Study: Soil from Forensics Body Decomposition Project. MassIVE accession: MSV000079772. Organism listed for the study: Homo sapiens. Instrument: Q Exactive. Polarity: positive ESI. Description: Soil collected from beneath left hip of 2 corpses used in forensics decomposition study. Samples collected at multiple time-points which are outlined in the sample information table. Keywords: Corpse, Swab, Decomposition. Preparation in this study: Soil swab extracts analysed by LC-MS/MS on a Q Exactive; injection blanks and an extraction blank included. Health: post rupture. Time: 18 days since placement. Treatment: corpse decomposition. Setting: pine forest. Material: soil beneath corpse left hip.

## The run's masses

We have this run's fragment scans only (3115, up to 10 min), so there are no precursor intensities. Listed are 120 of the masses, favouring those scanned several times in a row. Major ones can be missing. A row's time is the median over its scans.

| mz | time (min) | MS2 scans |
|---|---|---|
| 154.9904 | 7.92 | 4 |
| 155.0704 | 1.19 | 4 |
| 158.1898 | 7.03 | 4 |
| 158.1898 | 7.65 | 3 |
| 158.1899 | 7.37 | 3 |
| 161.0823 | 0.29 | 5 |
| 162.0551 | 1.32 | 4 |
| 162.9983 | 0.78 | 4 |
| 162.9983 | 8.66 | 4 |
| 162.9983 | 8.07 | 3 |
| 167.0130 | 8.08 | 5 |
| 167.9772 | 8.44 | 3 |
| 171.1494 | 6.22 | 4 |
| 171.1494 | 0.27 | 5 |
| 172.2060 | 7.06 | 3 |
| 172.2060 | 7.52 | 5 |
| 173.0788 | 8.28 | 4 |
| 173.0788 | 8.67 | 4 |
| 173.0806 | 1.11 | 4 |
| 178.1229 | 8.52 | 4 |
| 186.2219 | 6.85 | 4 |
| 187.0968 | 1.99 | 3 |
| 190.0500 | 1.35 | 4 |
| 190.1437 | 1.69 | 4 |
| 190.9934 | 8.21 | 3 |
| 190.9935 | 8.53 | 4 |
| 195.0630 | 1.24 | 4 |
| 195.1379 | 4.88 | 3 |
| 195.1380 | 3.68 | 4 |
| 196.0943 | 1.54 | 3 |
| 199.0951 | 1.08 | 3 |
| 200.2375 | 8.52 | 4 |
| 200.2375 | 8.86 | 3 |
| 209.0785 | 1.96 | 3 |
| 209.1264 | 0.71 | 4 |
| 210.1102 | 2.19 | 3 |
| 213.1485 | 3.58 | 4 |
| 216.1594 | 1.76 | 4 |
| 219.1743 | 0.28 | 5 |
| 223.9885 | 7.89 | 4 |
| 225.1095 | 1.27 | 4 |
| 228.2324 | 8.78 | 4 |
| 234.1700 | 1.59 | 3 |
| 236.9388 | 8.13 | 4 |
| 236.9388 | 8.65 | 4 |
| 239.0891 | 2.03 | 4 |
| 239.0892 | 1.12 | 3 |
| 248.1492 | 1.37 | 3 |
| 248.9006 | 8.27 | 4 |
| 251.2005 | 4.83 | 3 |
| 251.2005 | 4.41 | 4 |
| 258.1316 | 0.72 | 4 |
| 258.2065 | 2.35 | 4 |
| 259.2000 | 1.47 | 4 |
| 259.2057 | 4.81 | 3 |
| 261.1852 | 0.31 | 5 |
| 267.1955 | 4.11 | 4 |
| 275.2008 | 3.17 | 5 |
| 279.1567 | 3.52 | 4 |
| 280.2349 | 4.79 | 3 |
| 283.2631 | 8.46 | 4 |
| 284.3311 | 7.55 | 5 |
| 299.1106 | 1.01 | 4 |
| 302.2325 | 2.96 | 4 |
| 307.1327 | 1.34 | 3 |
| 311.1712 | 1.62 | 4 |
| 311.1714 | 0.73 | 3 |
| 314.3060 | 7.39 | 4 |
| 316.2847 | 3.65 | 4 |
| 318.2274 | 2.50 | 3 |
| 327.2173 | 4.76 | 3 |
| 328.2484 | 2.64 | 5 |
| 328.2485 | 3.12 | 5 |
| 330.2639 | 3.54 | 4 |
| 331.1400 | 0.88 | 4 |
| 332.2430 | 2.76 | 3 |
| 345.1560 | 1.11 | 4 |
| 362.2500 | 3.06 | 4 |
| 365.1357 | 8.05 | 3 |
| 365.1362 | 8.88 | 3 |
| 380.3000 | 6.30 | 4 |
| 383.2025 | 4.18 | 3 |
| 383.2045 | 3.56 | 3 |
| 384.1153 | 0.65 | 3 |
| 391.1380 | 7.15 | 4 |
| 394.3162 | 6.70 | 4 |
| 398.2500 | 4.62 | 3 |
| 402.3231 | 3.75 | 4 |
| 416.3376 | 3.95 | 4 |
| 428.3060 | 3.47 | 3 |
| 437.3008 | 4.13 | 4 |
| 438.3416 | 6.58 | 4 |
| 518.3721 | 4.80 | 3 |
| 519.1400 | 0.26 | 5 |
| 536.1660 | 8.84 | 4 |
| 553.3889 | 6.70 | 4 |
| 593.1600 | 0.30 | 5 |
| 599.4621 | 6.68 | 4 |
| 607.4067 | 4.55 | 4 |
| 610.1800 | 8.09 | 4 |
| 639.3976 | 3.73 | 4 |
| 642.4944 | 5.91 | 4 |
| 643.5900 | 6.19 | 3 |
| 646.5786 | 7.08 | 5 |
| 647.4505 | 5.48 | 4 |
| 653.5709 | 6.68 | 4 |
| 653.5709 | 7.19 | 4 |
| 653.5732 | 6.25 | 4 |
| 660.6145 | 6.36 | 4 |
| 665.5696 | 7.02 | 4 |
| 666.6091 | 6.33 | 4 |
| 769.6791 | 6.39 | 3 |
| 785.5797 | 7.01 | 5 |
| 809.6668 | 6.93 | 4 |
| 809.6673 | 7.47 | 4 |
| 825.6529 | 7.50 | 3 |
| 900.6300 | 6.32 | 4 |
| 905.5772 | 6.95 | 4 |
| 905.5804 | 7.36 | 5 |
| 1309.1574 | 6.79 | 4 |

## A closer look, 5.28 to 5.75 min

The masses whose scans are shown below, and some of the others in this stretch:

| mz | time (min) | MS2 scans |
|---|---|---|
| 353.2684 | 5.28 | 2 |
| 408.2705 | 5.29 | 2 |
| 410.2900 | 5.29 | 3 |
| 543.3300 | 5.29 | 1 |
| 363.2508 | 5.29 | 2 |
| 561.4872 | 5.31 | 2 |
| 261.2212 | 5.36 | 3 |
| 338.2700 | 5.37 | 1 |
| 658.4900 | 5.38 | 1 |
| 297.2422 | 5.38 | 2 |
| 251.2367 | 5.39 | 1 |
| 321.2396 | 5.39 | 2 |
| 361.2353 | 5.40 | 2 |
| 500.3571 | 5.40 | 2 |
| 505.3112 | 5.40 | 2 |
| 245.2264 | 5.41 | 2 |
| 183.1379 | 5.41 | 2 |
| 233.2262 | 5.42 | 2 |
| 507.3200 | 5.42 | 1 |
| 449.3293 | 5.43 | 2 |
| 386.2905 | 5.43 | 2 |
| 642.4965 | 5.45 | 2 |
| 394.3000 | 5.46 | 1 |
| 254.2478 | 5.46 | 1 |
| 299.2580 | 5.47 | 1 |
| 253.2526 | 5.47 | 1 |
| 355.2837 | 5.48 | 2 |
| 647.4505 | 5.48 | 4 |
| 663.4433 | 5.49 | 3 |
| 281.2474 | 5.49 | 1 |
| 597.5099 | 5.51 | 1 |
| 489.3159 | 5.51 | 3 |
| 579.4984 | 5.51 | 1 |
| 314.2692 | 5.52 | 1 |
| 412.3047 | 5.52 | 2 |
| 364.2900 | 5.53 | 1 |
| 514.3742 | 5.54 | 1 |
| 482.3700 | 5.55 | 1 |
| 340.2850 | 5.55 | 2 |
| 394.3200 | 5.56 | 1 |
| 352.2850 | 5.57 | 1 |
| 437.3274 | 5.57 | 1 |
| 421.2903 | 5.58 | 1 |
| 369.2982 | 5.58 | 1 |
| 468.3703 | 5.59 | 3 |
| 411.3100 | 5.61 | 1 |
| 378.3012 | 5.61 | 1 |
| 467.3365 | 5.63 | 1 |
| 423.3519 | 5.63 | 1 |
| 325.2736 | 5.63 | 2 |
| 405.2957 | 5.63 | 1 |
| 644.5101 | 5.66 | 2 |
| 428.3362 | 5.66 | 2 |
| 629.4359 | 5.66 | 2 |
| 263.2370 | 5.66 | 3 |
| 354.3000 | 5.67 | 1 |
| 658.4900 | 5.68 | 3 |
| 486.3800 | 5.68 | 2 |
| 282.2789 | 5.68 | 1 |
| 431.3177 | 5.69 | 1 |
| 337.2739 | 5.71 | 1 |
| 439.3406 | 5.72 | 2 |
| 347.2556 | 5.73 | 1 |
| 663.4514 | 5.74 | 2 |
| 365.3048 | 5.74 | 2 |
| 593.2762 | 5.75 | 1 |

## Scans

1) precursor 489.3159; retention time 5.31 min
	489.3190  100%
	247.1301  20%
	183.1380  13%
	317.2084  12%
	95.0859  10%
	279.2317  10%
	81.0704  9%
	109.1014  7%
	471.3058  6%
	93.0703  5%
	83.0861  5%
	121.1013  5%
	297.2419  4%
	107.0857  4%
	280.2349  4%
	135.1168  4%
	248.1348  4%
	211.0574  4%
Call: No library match. No formula scored well. Neutral losses: H2O to 471.3058. By mass alone: 109.1014 C8H13+, 107.0857 C8H11+, 95.0859 C7H11+, 93.0703 C7H9+, 83.0861 C6H11+, 81.0704 C6H9+.

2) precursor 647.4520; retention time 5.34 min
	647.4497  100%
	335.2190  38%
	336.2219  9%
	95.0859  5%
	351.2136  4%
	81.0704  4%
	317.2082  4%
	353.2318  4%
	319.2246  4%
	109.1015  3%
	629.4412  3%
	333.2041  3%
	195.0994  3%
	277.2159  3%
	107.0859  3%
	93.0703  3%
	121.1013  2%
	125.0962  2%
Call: Tentative composition C36H64NaO8+. A better scan would help confirm this.
Peak assignments: 81.0704 = C6H9+ | 93.0703 = C7H9+ | 95.0859 = C7H11+ | 107.0859 = C8H11+ | 109.1015 = C8H13+ | 195.0994 = C9H16NaO3+ | 277.2159 = C18H29O2+ | 317.2082 = C18H30NaO3+ | 319.2246 = C18H32NaO3+ | 333.2041 = C18H30NaO4+ | 335.2190 = C18H32NaO4+ | 351.2136 = C18H32NaO5+ | 629.4412 = C36H62NaO7+ loss of H2O | 647.4497 = C36H64NaO8+ precursor

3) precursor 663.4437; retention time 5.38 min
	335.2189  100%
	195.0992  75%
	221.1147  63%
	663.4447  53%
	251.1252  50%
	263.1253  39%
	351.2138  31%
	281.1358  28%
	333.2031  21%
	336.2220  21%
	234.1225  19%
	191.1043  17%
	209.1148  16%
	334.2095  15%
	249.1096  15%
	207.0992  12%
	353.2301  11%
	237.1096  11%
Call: C36H64NaO9+; most likely C36H64O9 as [M+Na]+. No structure assigned.
Peak assignments: 191.1043 = C10H16NaO2+ | 195.0992 = C9H16NaO3+ | 207.0992 = C10H16NaO3+ | 209.1148 = C10H18NaO3+ | 221.1147 = C11H18NaO3+ | 237.1096 = C11H18NaO4+ | 249.1096 = C12H18NaO4+ | 251.1252 = C12H20NaO4+ | 263.1253 = C13H20NaO4+ | 281.1358 = C13H22NaO5+ | 333.2031 = C18H30NaO4+ | 335.2189 = C18H32NaO4+ | 351.2138 = C18H32NaO5+ | 353.2301 = C18H34NaO5+ | 663.4447 = C36H64NaO9+ precursor

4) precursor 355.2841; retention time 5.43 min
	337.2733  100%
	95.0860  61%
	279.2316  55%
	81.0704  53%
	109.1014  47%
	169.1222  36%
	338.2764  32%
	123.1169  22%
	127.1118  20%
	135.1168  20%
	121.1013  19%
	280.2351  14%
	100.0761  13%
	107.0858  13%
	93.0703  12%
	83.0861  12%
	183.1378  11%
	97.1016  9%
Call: A weak lead: FA 18:2;O ester of propylene glycol, C21H38O4, [M+H]+.
Peak assignments: 81.0704 = C6H9+ | 83.0861 = C6H11+ | 93.0703 = C7H9+ | 95.0860 = C7H11+ | 97.1016 = C7H13+ | 107.0858 = C8H11+ | 109.1014 = C8H13+ | 123.1169 = C9H15+ | 127.1118 = C8H15O+ | 169.1222 = C10H17O2+ loss of C11H22O2 | 183.1378 = C11H19O2+ loss of C10H20O2 | 279.2316 = C18H31O2+ loss of C3H8O2 | 337.2733 = C21H37O3+ loss of H2O

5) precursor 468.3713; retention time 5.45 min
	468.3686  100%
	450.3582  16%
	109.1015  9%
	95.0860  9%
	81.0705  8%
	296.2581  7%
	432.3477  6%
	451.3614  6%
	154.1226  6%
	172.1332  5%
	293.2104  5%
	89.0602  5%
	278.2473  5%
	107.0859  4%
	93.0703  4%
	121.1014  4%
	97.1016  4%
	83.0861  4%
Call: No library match. No formula scored well. By mass alone: 109.1015 C8H13+, 107.0859 C8H11+, 97.1016 C7H13+, 95.0860 C7H11+, 93.0703 C7H9+, 89.0602 C4H9O2+, 83.0861 C6H11+, 81.0705 C6H9+. Often a marker: 89.0602 (polyethylene glycol unit); isomers are possible.

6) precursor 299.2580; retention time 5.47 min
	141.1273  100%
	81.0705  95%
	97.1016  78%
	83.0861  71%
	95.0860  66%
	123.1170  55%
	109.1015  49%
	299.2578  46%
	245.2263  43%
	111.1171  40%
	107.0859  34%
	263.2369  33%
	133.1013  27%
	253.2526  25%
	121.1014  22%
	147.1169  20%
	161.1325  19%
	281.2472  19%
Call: Ion formula C18H35O3+; adduct and structure open.
Peak assignments: 81.0705 = C6H9+ | 83.0861 = C6H11+ | 95.0860 = C7H11+ | 97.1016 = C7H13+ | 107.0859 = C8H11+ | 109.1015 = C8H13+ loss of C10H22O3 | 111.1171 = C8H15+ loss of C10H20O3 | 123.1170 = C9H15+ loss of C9H20O3 | 141.1273 = C9H17O+ loss of C9H18O2 | 147.1169 = C11H15+ | 161.1325 = C12H17+ | 245.2263 = C18H29+ loss of 3 H2O | 253.2526 = C17H33O+ loss of CH2O2 | 263.2369 = C18H31O+ loss of 2 H2O | 281.2472 = C18H33O2+ loss of H2O | 299.2578 = C18H35O3+ precursor

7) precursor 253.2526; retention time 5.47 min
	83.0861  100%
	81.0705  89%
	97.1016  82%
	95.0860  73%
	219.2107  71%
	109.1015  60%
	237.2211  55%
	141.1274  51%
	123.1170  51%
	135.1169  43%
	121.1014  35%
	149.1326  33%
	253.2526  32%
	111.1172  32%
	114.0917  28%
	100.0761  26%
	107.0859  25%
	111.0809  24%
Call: Ion formula C17H33O+; adduct and structure open.
Peak assignments: 81.0705 = C6H9+ loss of C11H24O | 83.0861 = C6H11+ loss of C11H22O | 95.0860 = C7H11+ loss of C10H22O | 97.1016 = C7H13+ loss of C10H20O | 107.0859 = C8H11+ | 109.1015 = C8H13+ loss of C9H20O | 111.0809 = C7H11O+ loss of C10H22 | 111.1172 = C8H15+ loss of C9H18O | 123.1170 = C9H15+ loss of C8H18O | 141.1274 = C9H17O+ loss of C8H16 | 219.2107 = C16H27+ | 237.2211 = C16H29O+ loss of CH4 | 253.2526 = C17H33O+ precursor

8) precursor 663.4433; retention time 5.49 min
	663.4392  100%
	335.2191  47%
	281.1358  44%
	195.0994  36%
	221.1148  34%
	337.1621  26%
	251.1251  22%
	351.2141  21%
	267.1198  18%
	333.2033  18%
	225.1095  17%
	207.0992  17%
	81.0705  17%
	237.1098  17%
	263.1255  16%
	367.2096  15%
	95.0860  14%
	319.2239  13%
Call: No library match. Tentative formulas, best first: C36H64NaO9+, score 0.09. By mass alone: 95.0860 C7H11+, 81.0705 C6H9+.

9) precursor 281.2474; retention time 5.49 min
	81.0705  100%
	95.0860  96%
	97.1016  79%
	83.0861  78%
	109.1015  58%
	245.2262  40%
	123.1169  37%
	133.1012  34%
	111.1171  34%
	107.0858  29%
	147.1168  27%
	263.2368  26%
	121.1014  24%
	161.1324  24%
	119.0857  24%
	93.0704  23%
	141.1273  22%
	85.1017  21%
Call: Ion formula C18H33O2+; adduct and structure open.
Peak assignments: 81.0705 = C6H9+ | 83.0861 = C6H11+ loss of C12H22O2 | 85.1017 = C6H13+ loss of C12H20O2 | 93.0704 = C7H9+ loss of C11H24O2 | 95.0860 = C7H11+ loss of C11H22O2 | 97.1016 = C7H13+ loss of C11H20O2 | 107.0858 = C8H11+ loss of C10H22O2 | 109.1015 = C8H13+ loss of C10H20O2 | 111.1171 = C8H15+ loss of C10H18O2 | 119.0857 = C9H11+ | 123.1169 = C9H15+ loss of C9H18O2 | 141.1273 = C9H17O+ loss of C9H16O | 147.1168 = C11H15+ | 245.2262 = C18H29+ loss of 2 H2O | 263.2368 = C18H31O+ loss of H2O

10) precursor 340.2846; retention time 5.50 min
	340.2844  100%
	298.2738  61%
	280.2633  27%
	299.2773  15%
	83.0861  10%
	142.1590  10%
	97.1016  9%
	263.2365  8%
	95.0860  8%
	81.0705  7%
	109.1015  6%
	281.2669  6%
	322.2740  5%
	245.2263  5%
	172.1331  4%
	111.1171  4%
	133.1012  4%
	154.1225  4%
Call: C20H38NO3+; most likely C20H37NO3 as [M+H]+. No structure assigned.
Peak assignments: 81.0705 = C6H9+ | 83.0861 = C6H11+ | 95.0860 = C7H11+ | 97.1016 = C7H13+ | 109.1015 = C8H13+ | 111.1171 = C8H15+ | 142.1590 = C9H20N+ loss of C11H18O3 | 154.1225 = C9H16NO+ loss of C11H22O2 | 172.1331 = C9H18NO2+ loss of C11H20O | 245.2263 = C18H29+ | 263.2365 = C18H31O+ loss of C2H7NO2 | 280.2633 = C18H34NO+ loss of C2H4O2 | 298.2738 = C18H36NO2+ loss of C2H2O | 322.2740 = C20H36NO2+ loss of H2O | 340.2844 = C20H38NO3+ precursor

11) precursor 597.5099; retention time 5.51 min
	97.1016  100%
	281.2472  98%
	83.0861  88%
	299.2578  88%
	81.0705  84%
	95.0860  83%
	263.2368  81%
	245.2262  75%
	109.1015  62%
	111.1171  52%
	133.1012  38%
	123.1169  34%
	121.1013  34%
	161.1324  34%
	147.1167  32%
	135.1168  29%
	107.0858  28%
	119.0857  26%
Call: Ion formula C36H69O6+; adduct and structure open. Class: Fatty Acyls.
Peak assignments: 81.0705 = C6H9+ | 83.0861 = C6H11+ | 95.0860 = C7H11+ | 97.1016 = C7H13+ | 107.0858 = C8H11+ | 109.1015 = C8H13+ | 111.1171 = C8H15+ | 119.0857 = C9H11+ | 123.1169 = C9H15+ | 147.1167 = C11H15+ | 161.1324 = C12H17+ | 245.2262 = C18H29+ | 263.2368 = C18H31O+ | 281.2472 = C18H33O2+ | 299.2578 = C18H35O3+

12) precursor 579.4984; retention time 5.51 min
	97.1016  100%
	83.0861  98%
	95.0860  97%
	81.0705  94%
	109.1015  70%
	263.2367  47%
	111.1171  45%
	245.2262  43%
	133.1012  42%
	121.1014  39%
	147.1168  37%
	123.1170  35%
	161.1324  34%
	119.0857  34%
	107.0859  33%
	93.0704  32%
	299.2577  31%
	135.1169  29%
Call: Ion formula C36H67O5+; adduct and structure open. This ion alone may not settle the call.
Peak assignments: 81.0705 = C6H9+ | 83.0861 = C6H11+ | 93.0704 = C7H9+ | 95.0860 = C7H11+ | 97.1016 = C7H13+ | 107.0859 = C8H11+ | 109.1015 = C8H13+ | 111.1171 = C8H15+ | 119.0857 = C9H11+ | 123.1170 = C9H15+ | 147.1168 = C11H15+ | 161.1324 = C12H17+ | 245.2262 = C18H29+ | 263.2367 = C18H31O+ | 299.2577 = C18H35O3+

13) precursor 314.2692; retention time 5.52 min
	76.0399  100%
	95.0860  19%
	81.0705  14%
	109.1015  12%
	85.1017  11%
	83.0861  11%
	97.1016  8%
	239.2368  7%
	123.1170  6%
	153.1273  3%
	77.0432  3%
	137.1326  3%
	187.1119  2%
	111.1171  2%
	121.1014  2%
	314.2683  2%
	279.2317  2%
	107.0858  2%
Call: N-palmitoylglycine, C18H35NO3, [M+H]+, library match (level 2). SMILES CCCCCCCCCCCCCCCC(=O)NCC(=O)O Chain isomers are possible.
Peak assignments: 76.0399 = C2H6NO2+ | 81.0705 = C6H9+ | 83.0861 = C6H11+ | 85.1017 = C6H13+ | 95.0860 = C7H11+ | 97.1016 = C7H13+ | 109.1015 = C8H13+ | 111.1171 = C8H15+ | 123.1170 = C9H15+ loss of C9H21NO3 | 137.1326 = C10H17+ loss of C8H19NO3 | 239.2368 = C16H31O+ loss of C2H5NO2 | 314.2683 = C18H36NO3+ precursor

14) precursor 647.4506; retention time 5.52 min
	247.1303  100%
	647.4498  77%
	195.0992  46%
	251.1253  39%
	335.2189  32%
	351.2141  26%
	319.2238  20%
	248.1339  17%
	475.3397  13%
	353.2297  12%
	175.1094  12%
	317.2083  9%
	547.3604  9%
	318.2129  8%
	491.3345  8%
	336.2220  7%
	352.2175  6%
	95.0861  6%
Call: C36H64NaO8+; most likely C36H64O8 as [M+Na]+. No structure assigned. A better scan would help confirm this.
Peak assignments: 95.0861 = C7H11+ | 175.1094 = C10H16NaO+ | 195.0992 = C9H16NaO3+ | 247.1303 = C13H20NaO3+ | 251.1253 = C12H20NaO4+ | 317.2083 = C18H30NaO3+ | 319.2238 = C18H32NaO3+ | 335.2189 = C18H32NaO4+ | 351.2141 = C18H32NaO5+ | 353.2297 = C18H34NaO5+ | 475.3397 = C27H48NaO5+ loss of C9H16O3 | 491.3345 = C27H48NaO6+ loss of C9H16O2 | 547.3604 = C30H52NaO7+ loss of C6H12O | 647.4498 = C36H64NaO8+ precursor

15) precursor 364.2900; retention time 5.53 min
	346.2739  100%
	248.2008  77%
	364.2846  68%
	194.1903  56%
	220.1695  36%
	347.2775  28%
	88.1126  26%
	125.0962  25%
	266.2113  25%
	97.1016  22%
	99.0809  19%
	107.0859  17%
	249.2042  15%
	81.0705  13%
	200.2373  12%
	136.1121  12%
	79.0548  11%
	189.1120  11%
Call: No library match. No formula scored well. By mass alone: 136.1121 C9H14N+, 107.0859 C8H11+, 99.0809 C6H11O+, 97.1016 C7H13+, 88.1126 C5H14N+, 81.0705 C6H9+, 79.0548 C6H7+.

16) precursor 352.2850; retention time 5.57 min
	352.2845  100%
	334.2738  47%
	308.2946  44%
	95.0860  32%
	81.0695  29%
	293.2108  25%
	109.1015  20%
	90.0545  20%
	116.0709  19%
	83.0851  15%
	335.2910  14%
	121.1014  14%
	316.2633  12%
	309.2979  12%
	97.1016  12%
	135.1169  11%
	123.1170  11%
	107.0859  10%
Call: Ion formula C21H38NO3+; adduct and structure open.
Peak assignments: 81.0695 = C6H9+ | 83.0851 = C6H11+ | 90.0545 = C3H8NO2+ | 95.0860 = C7H11+ | 97.1016 = C7H13+ | 107.0859 = C8H11+ | 109.1015 = C8H13+ | 116.0709 = C5H10NO2+ | 123.1170 = C9H15+ | 293.2108 = C18H29O3+ loss of C3H9N | 308.2946 = C20H38NO+ loss of CO2 | 316.2633 = C21H34NO+ loss of 2 H2O | 334.2738 = C21H36NO2+ loss of H2O | 352.2845 = C21H38NO3+ precursor

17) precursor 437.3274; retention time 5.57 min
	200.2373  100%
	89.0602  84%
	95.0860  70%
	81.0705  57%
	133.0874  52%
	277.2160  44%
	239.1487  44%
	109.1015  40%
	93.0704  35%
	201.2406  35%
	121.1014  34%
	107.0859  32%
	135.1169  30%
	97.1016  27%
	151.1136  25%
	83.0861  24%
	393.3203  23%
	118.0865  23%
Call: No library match. No formula scored well. By mass alone: 118.0865 C5H12NO2+, 109.1015 C8H13+, 107.0859 C8H11+, 97.1016 C7H13+, 95.0860 C7H11+, 93.0704 C7H9+, 89.0602 C4H9O2+, 83.0861 C6H11+, 81.0705 C6H9+. Often a marker: 89.0602 (polyethylene glycol unit); isomers are possible.

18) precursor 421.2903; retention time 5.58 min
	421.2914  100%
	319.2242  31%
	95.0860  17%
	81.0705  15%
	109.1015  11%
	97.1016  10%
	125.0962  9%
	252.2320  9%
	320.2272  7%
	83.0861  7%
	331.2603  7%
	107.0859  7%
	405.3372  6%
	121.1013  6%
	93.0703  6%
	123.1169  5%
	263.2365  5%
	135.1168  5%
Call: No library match. Tentative formulas, best first: C20H41N2O7+, score 0.39. By mass alone: 123.1169 C9H15+, 109.1015 C8H13+, 107.0859 C8H11+, 97.1016 C7H13+, 95.0860 C7H11+, 93.0703 C7H9+, 83.0861 C6H11+, 81.0705 C6H9+.

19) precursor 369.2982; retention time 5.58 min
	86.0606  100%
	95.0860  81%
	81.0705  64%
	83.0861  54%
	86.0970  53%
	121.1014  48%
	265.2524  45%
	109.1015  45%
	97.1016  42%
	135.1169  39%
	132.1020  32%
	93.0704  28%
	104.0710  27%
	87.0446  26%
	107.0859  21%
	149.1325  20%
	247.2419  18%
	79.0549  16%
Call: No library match. No formula scored well. By mass alone: 149.1325 C11H17+, 132.1020 C6H14NO2+, 109.1015 C8H13+, 107.0859 C8H11+, 104.0710 C4H10NO2+, 97.1016 C7H13+, 95.0860 C7H11+, 93.0704 C7H9+, 87.0446 C4H7O2+, 86.0970 C5H12N+, 86.0606 C4H8NO+, 83.0861 C6H11+, 81.0705 C6H9+, 79.0549 C6H7+. Often a marker: 86.0970 (leucine or isoleucine immonium); isomers are possible.

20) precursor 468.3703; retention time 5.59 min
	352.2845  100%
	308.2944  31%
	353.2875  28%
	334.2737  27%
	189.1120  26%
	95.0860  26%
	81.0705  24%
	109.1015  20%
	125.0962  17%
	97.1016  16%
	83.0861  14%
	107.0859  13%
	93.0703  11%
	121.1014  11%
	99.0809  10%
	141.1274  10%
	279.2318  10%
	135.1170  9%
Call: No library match. Tentative formulas, best first: C27H50NO5+, score 0.80. The first would be C27H49NO5 as [M+H]+. If C27H50NO5+: assigned product ions: 352.2845 C21H38NO3+, 334.2737 C21H36NO2+, 308.2944 C20H38NO+, 279.2318 C18H31O2+, 189.1120 C9H17O4+, 141.1274 C9H17O+, 109.1015 C8H13+, 107.0859 C8H11+, 99.0809 C6H11O+, 97.1016 C7H13+, 95.0860 C7H11+, 93.0703 C7H9+, 83.0861 C6H11+, 81.0705 C6H9+.

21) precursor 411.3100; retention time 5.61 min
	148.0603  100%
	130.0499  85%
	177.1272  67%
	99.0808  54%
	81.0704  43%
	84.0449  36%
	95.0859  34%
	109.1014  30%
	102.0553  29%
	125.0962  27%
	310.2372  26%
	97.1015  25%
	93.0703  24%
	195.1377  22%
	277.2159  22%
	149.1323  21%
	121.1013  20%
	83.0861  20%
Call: Ion formula C24H43O5+; adduct and structure open. This ion alone may not settle the call.
Peak assignments: 81.0704 = C6H9+ | 83.0861 = C6H11+ | 93.0703 = C7H9+ | 95.0859 = C7H11+ | 97.1015 = C7H13+ | 99.0808 = C6H11O+ | 109.1014 = C8H13+ | 149.1323 = C11H17+ | 177.1272 = C12H17O+ | 195.1377 = C12H19O2+ | 277.2159 = C18H29O2+ loss of C6H14O3

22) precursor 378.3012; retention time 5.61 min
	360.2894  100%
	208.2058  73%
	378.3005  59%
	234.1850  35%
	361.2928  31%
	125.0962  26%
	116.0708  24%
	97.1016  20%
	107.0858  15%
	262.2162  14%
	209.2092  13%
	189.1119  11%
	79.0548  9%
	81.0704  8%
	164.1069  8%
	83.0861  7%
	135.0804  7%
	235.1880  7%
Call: Ion formula C23H40NO3+; adduct and structure open.
Peak assignments: 79.0548 = C6H7+ | 81.0704 = C6H9+ | 83.0861 = C6H11+ | 97.1016 = C7H13+ | 107.0858 = C8H11+ | 116.0708 = C5H10NO2+ | 135.0804 = C9H11O+ | 164.1069 = C10H14NO+ | 208.2058 = C14H26N+ loss of C9H14O3 | 234.1850 = C15H24NO+ loss of C8H16O2 | 262.2162 = C17H28NO+ loss of C6H12O2 | 360.2894 = C23H38NO2+ loss of H2O | 378.3005 = C23H40NO3+ precursor

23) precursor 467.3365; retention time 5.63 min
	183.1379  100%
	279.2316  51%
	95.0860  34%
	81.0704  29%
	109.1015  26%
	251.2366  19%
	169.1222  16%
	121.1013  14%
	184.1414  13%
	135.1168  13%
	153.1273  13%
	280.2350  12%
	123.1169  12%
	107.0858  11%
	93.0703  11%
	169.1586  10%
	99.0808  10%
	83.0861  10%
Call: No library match. Tentative formulas, best first: C27H47O6+, score 0.88. The first would be C27H46O6 as [M+H]+. If C27H47O6+: assigned product ions: 279.2316 C18H31O2+, 251.2366 C17H31O+, 183.1379 C11H19O2+, 169.1586 C11H21O+, 169.1222 C10H17O2+, 153.1273 C10H17O+, 123.1169 C9H15+, 109.1015 C8H13+, 107.0858 C8H11+, 99.0808 C6H11O+, 95.0860 C7H11+, 93.0703 C7H9+, 83.0861 C6H11+, 81.0704 C6H9+.

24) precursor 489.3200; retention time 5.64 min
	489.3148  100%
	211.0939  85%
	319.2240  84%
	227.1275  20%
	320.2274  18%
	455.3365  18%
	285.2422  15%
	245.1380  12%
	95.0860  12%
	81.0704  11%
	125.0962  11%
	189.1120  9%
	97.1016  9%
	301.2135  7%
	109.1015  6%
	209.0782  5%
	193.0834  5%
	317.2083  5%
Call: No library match. No formula scored well. By mass alone: 109.1015 C8H13+, 97.1016 C7H13+, 95.0860 C7H11+, 81.0704 C6H9+.

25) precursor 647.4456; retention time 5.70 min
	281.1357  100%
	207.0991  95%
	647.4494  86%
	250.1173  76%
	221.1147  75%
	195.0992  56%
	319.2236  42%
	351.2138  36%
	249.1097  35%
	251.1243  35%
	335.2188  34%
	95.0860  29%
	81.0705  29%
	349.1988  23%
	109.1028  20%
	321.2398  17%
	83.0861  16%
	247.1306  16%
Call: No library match. No formula scored well. By mass alone: 95.0860 C7H11+, 83.0861 C6H11+, 81.0705 C6H9+.

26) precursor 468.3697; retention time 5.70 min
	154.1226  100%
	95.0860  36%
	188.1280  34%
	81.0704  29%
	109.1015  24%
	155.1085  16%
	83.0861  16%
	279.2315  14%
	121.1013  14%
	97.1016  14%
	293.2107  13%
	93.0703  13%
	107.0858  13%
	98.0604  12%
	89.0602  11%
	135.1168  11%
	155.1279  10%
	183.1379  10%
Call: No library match. Tentative formulas, best first: C27H50NO5+, score 0.59. If C27H50NO5+: peaks explained: 293.2107 C18H29O3+, 279.2315 C18H31O2+, 188.1280 C9H18NO3+, 183.1379 C11H19O2+, 154.1226 C9H16NO+, 109.1015 C8H13+, 107.0858 C8H11+, 97.1016 C7H13+, 95.0860 C7H11+, 93.0703 C7H9+, 83.0861 C6H11+, 81.0704 C6H9+.

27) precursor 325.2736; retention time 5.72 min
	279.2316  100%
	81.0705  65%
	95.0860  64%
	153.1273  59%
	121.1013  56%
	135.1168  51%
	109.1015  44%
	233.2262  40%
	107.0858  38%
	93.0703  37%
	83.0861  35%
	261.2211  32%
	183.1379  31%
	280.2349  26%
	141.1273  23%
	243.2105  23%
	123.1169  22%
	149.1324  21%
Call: C20H37O3+; most likely C20H36O3 as [M+H]+. No structure assigned. Class: Fatty Acyls.
Peak assignments: 81.0705 = C6H9+ | 83.0861 = C6H11+ | 93.0703 = C7H9+ | 95.0860 = C7H11+ | 107.0858 = C8H11+ | 109.1015 = C8H13+ | 123.1169 = C9H15+ | 141.1273 = C9H17O+ loss of C11H20O2 | 149.1324 = C11H17+ loss of C9H20O3 | 153.1273 = C10H17O+ loss of C10H20O2 | 183.1379 = C11H19O2+ loss of C9H18O | 233.2262 = C17H29+ loss of C3H8O3 | 243.2105 = C18H27+ | 261.2211 = C18H29O+ | 279.2316 = C18H31O2+ loss of C2H6O

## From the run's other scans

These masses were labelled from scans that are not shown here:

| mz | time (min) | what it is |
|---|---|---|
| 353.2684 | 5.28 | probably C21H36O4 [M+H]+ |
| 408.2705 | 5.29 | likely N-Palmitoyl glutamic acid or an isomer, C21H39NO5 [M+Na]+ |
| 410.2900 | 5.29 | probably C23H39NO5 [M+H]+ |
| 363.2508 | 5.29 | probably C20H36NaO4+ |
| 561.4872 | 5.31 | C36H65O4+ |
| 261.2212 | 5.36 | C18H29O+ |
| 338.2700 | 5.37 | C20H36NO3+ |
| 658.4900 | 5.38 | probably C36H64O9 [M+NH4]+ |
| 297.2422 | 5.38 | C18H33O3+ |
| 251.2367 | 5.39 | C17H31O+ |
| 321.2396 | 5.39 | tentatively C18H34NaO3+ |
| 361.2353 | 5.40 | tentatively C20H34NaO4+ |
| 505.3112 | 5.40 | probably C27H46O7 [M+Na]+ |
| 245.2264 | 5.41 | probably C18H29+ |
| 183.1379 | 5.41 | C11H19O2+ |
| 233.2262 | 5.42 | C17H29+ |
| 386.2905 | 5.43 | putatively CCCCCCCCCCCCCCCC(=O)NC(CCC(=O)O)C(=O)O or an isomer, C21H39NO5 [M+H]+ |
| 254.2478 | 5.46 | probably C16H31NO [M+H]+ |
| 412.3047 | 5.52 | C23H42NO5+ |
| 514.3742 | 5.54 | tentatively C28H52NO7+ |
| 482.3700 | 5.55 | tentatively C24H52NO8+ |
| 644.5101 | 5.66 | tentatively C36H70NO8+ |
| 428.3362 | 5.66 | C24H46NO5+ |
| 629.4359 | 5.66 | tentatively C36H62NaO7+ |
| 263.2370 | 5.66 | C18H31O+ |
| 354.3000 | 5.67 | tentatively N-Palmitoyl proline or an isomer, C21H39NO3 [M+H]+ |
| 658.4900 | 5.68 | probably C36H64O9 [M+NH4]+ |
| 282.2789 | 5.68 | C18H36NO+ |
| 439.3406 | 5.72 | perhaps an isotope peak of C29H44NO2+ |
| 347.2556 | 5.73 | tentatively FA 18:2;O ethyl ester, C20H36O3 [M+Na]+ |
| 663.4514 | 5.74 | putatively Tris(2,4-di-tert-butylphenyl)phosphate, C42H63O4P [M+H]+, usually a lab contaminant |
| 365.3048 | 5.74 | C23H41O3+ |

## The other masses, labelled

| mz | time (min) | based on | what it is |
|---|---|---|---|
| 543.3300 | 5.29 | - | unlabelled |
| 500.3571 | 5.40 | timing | probably [M+NH4]+ of the molecule that gives 505.3112 (C27H46O7) |
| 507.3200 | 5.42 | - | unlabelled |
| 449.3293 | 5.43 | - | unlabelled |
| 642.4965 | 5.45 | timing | probably [M+NH4]+ of the molecule that gives 647.4505 (C36H64O8) |
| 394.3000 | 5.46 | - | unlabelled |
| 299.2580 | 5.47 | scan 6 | C18H35O3+ |
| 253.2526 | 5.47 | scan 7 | C17H33O+ |
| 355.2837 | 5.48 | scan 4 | tentatively FA 18:2;O ester of propylene glycol, C21H38O4 [M+H]+ |
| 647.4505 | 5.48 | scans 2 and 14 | probably C36H64O8 [M+Na]+ |
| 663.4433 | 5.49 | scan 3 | probably C36H64O9 [M+Na]+ |
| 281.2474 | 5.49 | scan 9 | C18H33O2+ |
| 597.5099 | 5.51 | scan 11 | C36H69O6+ |
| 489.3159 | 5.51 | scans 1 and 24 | unlabelled |
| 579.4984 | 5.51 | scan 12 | probably C36H67O5+ |
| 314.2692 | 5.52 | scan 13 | putatively N-palmitoylglycine or an isomer, C18H35NO3 [M+H]+ |
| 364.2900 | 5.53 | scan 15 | unlabelled |
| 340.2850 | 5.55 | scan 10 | probably C20H37NO3 [M+H]+ |
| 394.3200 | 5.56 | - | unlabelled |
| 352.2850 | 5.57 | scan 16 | C21H38NO3+ |
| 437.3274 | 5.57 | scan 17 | unlabelled |
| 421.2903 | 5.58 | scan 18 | unlabelled |
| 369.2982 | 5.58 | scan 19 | unlabelled |
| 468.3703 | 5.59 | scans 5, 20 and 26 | unlabelled |
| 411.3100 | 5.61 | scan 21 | probably C24H43O5+ |
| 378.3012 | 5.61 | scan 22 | C23H40NO3+ |
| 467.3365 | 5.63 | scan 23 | unlabelled |
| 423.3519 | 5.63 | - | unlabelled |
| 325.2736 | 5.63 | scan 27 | probably C20H36O3 [M+H]+ |
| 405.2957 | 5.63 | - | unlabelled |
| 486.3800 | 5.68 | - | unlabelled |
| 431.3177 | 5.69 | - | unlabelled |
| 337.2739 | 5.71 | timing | probably [M+H-NH3]+ of the molecule that gives 354.3000 (tentatively N-Palmitoyl proline or an isomer) |
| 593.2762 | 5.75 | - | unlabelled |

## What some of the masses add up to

- At 5.40 min, 2 masses probably come from one molecule, C27H46O7: 505.3112 [M+Na]+ and 500.3571 [M+NH4]+.
- At 5.48 min, 2 masses probably come from one molecule, C36H64O8: 647.4505 [M+Na]+ and 642.4965 [M+NH4]+.
- At 5.67 min, 2 masses probably come from one molecule, tentatively N-Palmitoyl proline or an isomer (C21H39NO3): 354.3000 [M+H]+ and 337.2739 [M+H-NH3]+.